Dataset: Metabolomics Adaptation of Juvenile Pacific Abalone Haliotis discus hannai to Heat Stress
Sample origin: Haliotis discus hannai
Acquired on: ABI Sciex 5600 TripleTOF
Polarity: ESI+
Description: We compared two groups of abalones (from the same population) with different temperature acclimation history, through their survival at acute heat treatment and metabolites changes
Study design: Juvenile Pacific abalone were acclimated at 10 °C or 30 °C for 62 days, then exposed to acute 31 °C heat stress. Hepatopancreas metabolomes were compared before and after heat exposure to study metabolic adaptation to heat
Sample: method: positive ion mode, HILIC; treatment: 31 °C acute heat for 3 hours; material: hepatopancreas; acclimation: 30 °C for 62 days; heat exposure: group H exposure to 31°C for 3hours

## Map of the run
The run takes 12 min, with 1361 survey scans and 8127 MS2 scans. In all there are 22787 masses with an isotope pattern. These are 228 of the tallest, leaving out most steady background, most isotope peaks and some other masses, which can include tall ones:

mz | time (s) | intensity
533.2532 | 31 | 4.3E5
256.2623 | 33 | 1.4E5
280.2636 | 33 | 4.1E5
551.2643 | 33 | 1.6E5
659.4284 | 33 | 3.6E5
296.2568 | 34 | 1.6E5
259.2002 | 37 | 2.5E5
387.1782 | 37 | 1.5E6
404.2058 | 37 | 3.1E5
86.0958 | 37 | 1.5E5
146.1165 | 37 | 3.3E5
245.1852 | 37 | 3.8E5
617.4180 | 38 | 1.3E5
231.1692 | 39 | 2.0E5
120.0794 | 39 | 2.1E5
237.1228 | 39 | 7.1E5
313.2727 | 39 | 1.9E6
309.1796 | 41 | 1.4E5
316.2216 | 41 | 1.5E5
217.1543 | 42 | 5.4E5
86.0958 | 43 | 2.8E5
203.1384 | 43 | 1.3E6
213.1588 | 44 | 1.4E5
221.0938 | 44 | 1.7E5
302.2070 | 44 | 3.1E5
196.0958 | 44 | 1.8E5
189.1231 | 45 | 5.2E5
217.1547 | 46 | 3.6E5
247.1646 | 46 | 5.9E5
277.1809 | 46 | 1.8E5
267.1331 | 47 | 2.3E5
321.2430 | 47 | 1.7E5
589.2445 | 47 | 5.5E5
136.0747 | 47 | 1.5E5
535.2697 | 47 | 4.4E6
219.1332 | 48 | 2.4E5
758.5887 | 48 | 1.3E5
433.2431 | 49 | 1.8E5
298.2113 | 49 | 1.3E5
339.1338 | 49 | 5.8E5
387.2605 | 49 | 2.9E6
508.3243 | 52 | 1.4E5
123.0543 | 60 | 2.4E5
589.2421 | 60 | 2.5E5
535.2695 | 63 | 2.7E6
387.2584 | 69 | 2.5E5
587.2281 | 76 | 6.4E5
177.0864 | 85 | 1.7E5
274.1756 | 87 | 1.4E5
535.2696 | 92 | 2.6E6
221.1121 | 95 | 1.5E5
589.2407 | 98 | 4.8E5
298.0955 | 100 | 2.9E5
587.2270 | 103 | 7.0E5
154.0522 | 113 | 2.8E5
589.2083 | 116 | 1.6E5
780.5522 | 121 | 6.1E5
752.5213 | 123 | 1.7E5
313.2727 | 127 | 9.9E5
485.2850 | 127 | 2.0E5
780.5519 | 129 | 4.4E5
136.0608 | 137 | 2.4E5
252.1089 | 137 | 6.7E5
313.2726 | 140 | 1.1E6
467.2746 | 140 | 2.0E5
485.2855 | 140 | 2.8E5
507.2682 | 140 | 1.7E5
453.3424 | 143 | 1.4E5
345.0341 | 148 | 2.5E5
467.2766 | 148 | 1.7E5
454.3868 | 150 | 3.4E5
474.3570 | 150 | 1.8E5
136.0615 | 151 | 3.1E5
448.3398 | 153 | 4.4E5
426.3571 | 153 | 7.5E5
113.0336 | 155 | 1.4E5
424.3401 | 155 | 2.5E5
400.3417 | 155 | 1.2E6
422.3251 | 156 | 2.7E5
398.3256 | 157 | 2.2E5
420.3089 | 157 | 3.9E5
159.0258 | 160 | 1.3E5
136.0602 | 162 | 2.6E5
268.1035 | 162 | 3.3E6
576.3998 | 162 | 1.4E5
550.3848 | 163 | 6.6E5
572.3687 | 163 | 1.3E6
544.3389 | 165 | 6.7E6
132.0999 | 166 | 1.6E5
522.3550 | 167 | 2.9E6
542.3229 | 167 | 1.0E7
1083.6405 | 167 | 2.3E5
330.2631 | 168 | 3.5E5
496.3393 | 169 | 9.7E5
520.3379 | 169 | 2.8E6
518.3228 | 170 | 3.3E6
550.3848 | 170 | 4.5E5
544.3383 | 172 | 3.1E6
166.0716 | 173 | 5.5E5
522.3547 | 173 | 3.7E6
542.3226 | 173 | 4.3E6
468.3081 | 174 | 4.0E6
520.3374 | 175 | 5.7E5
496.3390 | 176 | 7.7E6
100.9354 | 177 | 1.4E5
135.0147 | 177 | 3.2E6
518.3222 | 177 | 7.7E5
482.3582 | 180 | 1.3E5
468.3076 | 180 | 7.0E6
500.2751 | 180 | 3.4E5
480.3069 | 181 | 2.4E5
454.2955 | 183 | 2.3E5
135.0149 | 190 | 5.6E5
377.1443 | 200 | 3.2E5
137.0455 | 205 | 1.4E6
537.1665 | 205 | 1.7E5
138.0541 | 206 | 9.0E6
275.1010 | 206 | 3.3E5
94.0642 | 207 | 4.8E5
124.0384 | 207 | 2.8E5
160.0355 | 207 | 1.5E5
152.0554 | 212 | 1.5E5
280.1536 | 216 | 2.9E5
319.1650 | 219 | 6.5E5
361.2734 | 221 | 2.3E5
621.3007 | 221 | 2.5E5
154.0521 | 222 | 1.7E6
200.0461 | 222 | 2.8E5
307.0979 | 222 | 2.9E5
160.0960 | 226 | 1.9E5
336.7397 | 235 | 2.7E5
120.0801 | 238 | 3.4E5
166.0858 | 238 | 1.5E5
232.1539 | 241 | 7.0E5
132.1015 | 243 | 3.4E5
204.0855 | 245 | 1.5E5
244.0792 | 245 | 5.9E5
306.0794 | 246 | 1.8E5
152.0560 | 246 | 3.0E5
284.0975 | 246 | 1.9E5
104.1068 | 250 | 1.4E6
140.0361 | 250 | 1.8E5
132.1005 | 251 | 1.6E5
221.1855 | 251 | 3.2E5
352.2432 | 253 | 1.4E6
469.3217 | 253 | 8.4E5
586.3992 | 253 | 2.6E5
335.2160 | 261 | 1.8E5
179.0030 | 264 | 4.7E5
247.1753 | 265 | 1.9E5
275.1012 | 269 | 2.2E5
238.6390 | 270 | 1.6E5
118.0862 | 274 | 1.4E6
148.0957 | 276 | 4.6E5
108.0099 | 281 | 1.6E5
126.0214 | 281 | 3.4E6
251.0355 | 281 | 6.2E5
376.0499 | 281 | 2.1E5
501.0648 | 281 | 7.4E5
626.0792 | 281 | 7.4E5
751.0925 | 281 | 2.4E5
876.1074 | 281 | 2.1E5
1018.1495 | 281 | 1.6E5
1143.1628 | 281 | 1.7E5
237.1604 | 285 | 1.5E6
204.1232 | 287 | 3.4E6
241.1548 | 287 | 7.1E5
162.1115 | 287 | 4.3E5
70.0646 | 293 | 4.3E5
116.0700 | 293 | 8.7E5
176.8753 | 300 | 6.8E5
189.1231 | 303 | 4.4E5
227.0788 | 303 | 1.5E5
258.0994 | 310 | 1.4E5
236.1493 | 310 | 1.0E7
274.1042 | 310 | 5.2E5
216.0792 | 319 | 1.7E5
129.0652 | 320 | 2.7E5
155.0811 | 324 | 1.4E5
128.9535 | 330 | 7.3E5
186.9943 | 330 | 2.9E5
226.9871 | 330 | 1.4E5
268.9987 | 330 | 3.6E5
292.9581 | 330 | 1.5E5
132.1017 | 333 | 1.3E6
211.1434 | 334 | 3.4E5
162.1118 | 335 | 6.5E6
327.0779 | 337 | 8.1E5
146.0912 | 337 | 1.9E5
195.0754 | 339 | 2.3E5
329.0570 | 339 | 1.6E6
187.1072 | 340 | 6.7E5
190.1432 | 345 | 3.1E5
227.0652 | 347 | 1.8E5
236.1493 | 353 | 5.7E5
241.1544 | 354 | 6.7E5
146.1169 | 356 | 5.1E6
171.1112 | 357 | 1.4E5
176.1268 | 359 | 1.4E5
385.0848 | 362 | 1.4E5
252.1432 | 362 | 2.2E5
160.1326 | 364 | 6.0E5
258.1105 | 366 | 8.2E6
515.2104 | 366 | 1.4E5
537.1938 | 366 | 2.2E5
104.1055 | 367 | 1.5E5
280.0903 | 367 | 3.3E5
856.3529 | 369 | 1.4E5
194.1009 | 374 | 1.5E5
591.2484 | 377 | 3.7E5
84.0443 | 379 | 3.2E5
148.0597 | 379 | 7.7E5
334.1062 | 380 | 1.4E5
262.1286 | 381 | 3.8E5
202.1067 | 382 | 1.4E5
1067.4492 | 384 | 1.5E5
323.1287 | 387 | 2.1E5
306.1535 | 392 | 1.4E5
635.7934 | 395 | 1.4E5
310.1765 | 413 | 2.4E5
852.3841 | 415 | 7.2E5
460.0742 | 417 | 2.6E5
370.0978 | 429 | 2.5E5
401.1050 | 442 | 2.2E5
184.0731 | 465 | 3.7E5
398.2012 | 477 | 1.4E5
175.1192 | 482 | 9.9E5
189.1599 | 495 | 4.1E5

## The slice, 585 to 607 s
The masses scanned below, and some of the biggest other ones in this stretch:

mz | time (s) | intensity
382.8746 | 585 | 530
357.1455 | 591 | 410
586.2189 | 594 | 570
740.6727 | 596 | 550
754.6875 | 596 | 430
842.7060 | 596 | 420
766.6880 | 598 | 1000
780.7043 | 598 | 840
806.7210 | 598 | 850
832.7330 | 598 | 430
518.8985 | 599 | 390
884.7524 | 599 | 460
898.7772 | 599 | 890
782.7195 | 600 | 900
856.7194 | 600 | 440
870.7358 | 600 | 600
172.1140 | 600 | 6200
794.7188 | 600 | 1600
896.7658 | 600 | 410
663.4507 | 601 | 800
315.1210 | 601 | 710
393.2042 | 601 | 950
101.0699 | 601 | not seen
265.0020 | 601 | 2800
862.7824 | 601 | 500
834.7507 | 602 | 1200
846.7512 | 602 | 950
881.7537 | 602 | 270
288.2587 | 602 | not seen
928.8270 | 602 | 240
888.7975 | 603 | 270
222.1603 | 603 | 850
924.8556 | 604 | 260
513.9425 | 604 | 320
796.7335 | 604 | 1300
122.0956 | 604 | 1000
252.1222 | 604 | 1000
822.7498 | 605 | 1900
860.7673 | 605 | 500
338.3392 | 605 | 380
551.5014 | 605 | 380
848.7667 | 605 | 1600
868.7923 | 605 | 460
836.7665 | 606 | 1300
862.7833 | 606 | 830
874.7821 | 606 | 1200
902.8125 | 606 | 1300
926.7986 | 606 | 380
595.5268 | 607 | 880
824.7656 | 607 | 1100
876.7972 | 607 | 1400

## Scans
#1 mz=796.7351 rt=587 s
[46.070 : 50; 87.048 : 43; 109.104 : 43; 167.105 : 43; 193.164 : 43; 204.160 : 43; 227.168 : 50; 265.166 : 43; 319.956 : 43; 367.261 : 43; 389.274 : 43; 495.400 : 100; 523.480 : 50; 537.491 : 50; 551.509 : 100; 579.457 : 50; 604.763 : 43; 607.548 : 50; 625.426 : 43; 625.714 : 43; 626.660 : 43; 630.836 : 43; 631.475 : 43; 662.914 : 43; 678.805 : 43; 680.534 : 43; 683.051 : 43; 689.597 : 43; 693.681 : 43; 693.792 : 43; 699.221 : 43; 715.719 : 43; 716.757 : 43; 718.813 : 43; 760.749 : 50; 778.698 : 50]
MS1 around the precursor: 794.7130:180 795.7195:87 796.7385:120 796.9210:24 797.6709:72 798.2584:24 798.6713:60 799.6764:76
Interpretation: Tentative composition C49H98NO6+. Some main peaks are unassigned, so the spectrum may be mixed.

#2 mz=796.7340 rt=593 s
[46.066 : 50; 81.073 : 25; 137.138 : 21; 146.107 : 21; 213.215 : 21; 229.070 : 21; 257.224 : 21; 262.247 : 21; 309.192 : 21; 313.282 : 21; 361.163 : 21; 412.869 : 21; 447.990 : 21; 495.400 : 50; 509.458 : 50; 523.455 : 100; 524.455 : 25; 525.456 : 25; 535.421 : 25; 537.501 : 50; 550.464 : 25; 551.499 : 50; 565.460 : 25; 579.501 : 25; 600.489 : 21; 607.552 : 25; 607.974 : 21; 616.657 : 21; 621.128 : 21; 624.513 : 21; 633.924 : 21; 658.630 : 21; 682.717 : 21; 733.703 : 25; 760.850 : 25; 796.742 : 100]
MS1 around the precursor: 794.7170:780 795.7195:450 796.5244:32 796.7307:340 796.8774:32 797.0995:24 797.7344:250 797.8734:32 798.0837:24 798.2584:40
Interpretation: Tentative composition C49H98NO6+.

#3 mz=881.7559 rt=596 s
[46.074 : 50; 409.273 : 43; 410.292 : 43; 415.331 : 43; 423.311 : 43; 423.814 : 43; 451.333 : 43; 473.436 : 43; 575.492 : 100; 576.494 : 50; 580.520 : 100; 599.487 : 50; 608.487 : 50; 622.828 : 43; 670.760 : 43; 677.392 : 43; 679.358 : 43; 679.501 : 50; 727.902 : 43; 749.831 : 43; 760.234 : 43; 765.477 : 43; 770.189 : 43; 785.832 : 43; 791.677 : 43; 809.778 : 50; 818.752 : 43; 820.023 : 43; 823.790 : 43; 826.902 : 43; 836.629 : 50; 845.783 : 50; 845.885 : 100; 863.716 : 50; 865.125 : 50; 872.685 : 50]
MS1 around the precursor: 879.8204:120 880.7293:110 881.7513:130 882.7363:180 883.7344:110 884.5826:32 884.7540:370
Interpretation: Tentative composition C55H102NaO6+. Another ion of the same compound would help confirm this. Some main peaks are unassigned, so the spectrum may be mixed.

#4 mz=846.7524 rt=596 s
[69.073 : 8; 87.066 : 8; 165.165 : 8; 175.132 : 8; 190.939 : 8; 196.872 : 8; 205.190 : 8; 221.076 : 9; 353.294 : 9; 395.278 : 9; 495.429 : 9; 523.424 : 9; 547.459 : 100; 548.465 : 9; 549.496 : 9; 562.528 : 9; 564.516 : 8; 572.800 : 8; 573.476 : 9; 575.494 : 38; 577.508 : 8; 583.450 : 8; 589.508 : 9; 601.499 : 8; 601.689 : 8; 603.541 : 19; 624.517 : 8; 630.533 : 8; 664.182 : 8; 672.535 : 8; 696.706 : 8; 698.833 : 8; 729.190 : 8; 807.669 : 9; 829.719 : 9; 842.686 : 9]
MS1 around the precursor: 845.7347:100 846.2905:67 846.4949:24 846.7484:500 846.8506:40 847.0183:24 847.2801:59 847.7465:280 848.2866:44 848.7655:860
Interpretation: Tentative composition C53H100NO6+. (p = 0.82).
Fragment ions: m/z 165.165 C12H21+; m/z 549.496 C35H65O4+; m/z 562.528 C36H68NO3+; m/z 603.541 C39H71O4+; m/z 696.706 C48H90NO+

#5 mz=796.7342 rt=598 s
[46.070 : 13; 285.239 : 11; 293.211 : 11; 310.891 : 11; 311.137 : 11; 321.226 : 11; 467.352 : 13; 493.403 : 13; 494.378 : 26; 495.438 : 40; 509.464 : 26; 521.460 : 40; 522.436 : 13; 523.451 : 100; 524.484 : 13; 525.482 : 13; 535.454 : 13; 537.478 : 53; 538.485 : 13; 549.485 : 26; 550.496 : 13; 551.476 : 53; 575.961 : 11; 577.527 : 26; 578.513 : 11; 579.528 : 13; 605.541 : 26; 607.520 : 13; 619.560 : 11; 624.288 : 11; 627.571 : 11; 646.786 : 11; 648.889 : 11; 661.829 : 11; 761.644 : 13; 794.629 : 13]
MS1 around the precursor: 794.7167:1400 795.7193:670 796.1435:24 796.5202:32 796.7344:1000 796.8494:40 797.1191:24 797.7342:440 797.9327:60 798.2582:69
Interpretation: Tentative composition C49H98NO6+. Some main peaks are unassigned, so the spectrum may be mixed.

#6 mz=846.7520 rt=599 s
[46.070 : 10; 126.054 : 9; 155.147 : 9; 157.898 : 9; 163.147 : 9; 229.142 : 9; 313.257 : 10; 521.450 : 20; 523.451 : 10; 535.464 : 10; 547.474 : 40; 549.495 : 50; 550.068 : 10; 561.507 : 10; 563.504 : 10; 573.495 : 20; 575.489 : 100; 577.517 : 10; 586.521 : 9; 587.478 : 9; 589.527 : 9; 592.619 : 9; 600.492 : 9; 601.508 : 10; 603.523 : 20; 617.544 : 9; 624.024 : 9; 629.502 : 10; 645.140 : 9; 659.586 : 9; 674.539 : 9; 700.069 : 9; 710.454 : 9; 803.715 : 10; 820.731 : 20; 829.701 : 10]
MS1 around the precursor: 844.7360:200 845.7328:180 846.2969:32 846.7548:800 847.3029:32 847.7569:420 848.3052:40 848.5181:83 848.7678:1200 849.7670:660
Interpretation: Tentative composition C53H100NO6+. (p = 0.82).
Fragment ions: m/z 313.257 C22H33O+; m/z 547.474 C35H63O4+; m/z 549.495 C35H65O4+; m/z 563.504 C36H67O4+; m/z 573.495 C37H65O4+; m/z 586.521 C38H68NO3+; m/z 589.527 C38H69O4+; m/z 803.715 C51H95O6+

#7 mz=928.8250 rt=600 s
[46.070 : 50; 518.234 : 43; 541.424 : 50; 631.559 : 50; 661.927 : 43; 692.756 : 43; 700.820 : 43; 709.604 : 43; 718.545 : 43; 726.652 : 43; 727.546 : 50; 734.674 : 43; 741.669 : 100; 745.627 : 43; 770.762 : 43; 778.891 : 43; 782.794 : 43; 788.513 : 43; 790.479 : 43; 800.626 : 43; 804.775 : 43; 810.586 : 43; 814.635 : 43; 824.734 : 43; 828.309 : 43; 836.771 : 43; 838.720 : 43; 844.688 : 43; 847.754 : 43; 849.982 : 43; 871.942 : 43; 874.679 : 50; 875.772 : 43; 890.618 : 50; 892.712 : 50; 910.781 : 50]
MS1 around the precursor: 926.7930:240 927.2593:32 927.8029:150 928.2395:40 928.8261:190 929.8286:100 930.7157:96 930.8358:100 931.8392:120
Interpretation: Tentative composition C59H110NO6+. Some main peaks are unassigned, so the spectrum may be mixed.

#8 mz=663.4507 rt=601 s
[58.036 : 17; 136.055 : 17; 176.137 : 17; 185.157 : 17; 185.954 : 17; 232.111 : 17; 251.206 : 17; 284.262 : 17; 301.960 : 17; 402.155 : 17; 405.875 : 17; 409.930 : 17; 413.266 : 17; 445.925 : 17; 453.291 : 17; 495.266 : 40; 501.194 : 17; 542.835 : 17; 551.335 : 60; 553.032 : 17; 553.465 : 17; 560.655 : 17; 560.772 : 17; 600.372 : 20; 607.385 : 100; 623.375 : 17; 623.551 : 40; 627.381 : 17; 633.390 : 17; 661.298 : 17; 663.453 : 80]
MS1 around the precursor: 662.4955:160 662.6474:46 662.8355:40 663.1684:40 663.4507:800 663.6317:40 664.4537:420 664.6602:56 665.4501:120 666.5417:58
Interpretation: Tentative composition C42H64O4P+. The call may need more than this one scan.

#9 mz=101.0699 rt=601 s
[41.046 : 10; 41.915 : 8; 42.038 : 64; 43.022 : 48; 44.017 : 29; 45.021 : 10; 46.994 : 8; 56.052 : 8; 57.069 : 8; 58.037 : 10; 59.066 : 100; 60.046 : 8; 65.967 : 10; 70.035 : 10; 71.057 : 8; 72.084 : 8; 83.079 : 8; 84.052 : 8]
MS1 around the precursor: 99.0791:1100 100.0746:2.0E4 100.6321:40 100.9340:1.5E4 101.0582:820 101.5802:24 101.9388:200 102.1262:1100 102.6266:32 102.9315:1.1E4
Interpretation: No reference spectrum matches. No confident formula. By mass alone: 57.069 C4H9+.

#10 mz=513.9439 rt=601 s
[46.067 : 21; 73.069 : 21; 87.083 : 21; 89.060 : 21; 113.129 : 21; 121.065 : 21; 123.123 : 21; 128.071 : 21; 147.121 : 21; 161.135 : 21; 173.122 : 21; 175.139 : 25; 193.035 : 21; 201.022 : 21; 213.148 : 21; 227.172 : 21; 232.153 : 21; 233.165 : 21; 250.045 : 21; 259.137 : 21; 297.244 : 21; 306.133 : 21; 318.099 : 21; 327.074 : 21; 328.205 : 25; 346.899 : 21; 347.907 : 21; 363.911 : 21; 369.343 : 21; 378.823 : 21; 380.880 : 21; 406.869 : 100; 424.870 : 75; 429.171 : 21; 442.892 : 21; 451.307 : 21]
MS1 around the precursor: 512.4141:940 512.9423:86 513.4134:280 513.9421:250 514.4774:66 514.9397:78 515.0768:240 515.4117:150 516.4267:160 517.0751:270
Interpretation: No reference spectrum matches. No confident formula. By mass alone: 89.060 C4H9O2+, 46.067 C2H8N+. Possible markers: 89.060 (polyethylene glycol unit).

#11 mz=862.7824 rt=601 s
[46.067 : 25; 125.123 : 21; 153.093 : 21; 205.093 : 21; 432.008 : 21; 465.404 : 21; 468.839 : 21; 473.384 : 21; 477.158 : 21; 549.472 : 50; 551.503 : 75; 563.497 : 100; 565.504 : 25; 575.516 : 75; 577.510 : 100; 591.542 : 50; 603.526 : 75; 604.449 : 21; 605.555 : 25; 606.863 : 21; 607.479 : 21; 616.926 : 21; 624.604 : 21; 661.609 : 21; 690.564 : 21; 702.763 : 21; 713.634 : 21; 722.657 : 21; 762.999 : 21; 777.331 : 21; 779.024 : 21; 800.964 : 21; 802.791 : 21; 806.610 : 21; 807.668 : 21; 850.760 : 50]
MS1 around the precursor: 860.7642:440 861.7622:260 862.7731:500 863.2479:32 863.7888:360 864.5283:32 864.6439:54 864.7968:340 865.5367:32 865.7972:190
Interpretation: Tentative composition C54H104NO6+.

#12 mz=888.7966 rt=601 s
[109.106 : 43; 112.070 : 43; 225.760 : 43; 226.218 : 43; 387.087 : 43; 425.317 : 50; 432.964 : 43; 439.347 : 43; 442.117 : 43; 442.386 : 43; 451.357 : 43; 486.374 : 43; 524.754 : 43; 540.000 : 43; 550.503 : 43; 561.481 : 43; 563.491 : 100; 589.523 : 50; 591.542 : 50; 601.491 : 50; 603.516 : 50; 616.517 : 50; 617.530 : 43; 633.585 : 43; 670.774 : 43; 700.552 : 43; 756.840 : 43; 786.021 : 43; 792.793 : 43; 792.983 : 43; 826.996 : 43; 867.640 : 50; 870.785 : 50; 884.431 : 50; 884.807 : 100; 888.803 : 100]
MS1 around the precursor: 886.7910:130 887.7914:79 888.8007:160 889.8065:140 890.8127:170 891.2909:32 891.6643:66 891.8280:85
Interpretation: Tentative composition C56H106NO6+. Some main peaks are unassigned, so the spectrum may be mixed.

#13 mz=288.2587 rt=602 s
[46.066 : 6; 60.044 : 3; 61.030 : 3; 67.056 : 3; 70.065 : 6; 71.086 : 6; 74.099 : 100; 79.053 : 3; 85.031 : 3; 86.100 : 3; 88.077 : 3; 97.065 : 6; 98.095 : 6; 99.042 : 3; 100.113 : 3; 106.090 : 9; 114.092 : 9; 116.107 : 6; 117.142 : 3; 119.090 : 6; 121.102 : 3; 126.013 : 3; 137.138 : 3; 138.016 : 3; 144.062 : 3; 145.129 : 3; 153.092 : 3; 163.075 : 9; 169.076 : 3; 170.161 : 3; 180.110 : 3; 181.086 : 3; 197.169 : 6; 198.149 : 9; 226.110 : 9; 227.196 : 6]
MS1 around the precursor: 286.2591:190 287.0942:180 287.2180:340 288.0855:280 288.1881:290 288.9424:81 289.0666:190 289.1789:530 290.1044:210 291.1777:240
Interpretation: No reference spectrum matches. No confident formula. By mass alone: 71.086 C5H11+, 70.065 C4H8N+, 46.066 C2H8N+.

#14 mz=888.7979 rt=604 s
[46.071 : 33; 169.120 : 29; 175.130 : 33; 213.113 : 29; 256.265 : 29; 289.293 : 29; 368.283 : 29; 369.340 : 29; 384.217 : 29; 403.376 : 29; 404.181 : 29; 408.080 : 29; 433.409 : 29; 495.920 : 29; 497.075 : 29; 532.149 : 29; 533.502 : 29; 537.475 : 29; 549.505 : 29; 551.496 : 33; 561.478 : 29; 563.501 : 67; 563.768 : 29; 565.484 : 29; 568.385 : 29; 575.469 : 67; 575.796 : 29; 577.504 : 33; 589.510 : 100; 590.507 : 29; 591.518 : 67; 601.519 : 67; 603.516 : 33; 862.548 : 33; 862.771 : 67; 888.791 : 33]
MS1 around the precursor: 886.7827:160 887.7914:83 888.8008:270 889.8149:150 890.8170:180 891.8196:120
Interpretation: Tentative composition C56H106NO6+.

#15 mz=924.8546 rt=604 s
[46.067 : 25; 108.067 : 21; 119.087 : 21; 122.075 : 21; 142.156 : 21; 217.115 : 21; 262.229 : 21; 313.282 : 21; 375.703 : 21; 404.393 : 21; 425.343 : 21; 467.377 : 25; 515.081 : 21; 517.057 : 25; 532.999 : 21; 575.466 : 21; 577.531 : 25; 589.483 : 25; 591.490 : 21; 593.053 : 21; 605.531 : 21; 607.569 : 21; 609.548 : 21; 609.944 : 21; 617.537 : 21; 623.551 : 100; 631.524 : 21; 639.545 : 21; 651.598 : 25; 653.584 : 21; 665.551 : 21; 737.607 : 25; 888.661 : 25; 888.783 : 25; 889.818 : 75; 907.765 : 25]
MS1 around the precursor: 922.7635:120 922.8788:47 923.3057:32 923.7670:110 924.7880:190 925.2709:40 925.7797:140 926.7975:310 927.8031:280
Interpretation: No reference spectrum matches. No confident formula. By mass alone: 119.087 C9H11+, 46.067 C2H8N+.

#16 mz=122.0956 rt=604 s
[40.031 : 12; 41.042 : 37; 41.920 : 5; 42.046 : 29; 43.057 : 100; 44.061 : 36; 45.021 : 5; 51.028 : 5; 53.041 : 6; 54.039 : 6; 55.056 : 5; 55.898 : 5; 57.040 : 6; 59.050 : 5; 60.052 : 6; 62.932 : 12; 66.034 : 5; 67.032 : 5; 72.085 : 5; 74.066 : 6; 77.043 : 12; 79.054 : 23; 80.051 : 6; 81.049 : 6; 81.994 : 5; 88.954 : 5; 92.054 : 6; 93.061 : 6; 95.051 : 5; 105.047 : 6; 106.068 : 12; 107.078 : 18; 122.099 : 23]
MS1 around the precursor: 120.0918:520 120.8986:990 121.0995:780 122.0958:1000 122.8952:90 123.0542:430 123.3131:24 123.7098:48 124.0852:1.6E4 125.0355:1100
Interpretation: Tentative composition C8H12N+. Some main peaks are unassigned, so the spectrum may be mixed.

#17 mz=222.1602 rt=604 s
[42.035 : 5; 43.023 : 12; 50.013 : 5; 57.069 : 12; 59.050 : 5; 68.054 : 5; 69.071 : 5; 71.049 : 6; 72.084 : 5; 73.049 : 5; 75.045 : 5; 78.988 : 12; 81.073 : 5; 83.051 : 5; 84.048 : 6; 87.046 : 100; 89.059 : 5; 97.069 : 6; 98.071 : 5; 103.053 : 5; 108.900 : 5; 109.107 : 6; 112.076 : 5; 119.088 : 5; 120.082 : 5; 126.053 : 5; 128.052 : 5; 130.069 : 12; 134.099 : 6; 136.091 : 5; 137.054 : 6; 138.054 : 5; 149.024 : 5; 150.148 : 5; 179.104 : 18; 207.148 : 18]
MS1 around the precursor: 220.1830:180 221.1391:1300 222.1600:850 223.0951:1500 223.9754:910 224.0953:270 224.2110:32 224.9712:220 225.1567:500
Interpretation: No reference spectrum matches. No confident formula. By mass alone: 120.082 C8H10N+, 83.051 C5H7O+, 69.071 C5H9+, 59.050 C3H7O+, 57.069 C4H9+, 42.035 C2H4N+.

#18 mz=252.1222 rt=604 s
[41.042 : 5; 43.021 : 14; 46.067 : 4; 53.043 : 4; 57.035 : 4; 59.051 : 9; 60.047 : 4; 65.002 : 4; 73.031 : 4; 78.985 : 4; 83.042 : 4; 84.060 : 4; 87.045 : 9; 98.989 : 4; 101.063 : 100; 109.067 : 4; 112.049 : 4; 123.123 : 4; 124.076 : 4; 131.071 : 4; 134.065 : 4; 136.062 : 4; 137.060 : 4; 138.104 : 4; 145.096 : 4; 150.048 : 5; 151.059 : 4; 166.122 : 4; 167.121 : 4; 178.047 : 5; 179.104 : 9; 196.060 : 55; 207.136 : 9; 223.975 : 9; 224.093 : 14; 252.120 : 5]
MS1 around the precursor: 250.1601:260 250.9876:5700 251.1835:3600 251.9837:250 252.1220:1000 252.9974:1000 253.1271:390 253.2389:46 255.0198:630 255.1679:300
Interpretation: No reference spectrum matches. No confident formula. Losses from the precursor: C2H4 to 224.093. By mass alone: 87.045 C4H7O2+, 59.051 C3H7O+.

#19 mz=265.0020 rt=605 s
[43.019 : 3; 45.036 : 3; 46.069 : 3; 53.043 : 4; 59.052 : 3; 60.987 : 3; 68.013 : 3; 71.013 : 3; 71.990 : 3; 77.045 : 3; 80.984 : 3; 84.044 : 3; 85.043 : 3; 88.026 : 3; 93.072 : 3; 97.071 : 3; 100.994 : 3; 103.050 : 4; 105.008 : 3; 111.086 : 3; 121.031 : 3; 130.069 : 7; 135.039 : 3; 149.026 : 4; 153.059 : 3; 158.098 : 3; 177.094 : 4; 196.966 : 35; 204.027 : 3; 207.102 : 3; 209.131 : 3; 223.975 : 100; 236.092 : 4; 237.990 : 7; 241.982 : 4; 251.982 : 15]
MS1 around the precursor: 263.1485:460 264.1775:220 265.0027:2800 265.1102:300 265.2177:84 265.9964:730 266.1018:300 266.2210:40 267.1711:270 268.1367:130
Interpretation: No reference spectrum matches. Formula candidates: C10H8F2KN2S+, score 0.49.

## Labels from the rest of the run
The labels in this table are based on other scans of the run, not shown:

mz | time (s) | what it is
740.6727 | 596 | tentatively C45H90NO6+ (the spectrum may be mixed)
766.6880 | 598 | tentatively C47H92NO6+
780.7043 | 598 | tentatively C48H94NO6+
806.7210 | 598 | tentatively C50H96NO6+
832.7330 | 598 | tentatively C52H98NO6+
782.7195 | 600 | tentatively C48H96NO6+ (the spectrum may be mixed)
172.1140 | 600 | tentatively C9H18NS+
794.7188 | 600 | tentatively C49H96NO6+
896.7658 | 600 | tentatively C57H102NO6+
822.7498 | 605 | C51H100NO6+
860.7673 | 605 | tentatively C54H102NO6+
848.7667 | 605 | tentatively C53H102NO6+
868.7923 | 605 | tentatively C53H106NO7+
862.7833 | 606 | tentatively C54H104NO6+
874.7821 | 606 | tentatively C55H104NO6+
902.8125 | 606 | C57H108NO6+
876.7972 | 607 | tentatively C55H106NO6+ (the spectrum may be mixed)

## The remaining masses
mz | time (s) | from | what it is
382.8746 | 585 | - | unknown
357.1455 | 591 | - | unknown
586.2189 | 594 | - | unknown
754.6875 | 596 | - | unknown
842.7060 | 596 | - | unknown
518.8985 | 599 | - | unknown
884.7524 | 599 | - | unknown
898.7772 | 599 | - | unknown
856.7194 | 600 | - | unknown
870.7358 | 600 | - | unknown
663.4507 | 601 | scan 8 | tentatively C42H64O4P+
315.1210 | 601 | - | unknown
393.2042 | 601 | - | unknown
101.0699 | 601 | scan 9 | unknown
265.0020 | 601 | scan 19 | unknown
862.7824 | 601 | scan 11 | tentatively C54H104NO6+
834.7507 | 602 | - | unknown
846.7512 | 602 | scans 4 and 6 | tentatively C53H100NO6+
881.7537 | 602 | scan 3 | tentatively C55H102NaO6+ (the spectrum may be mixed)
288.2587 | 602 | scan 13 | unknown
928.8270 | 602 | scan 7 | tentatively C59H110NO6+ (the spectrum may be mixed)
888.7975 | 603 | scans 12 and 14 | tentatively C56H106NO6+ (the spectrum may be mixed)
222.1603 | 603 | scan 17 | unknown
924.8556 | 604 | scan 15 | unknown
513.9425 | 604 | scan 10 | unknown
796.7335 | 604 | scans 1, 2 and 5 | tentatively C49H98NO6+ (the spectrum may be mixed)
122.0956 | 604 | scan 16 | tentatively C8H12N+ (the spectrum may be mixed)
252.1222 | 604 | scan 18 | unknown
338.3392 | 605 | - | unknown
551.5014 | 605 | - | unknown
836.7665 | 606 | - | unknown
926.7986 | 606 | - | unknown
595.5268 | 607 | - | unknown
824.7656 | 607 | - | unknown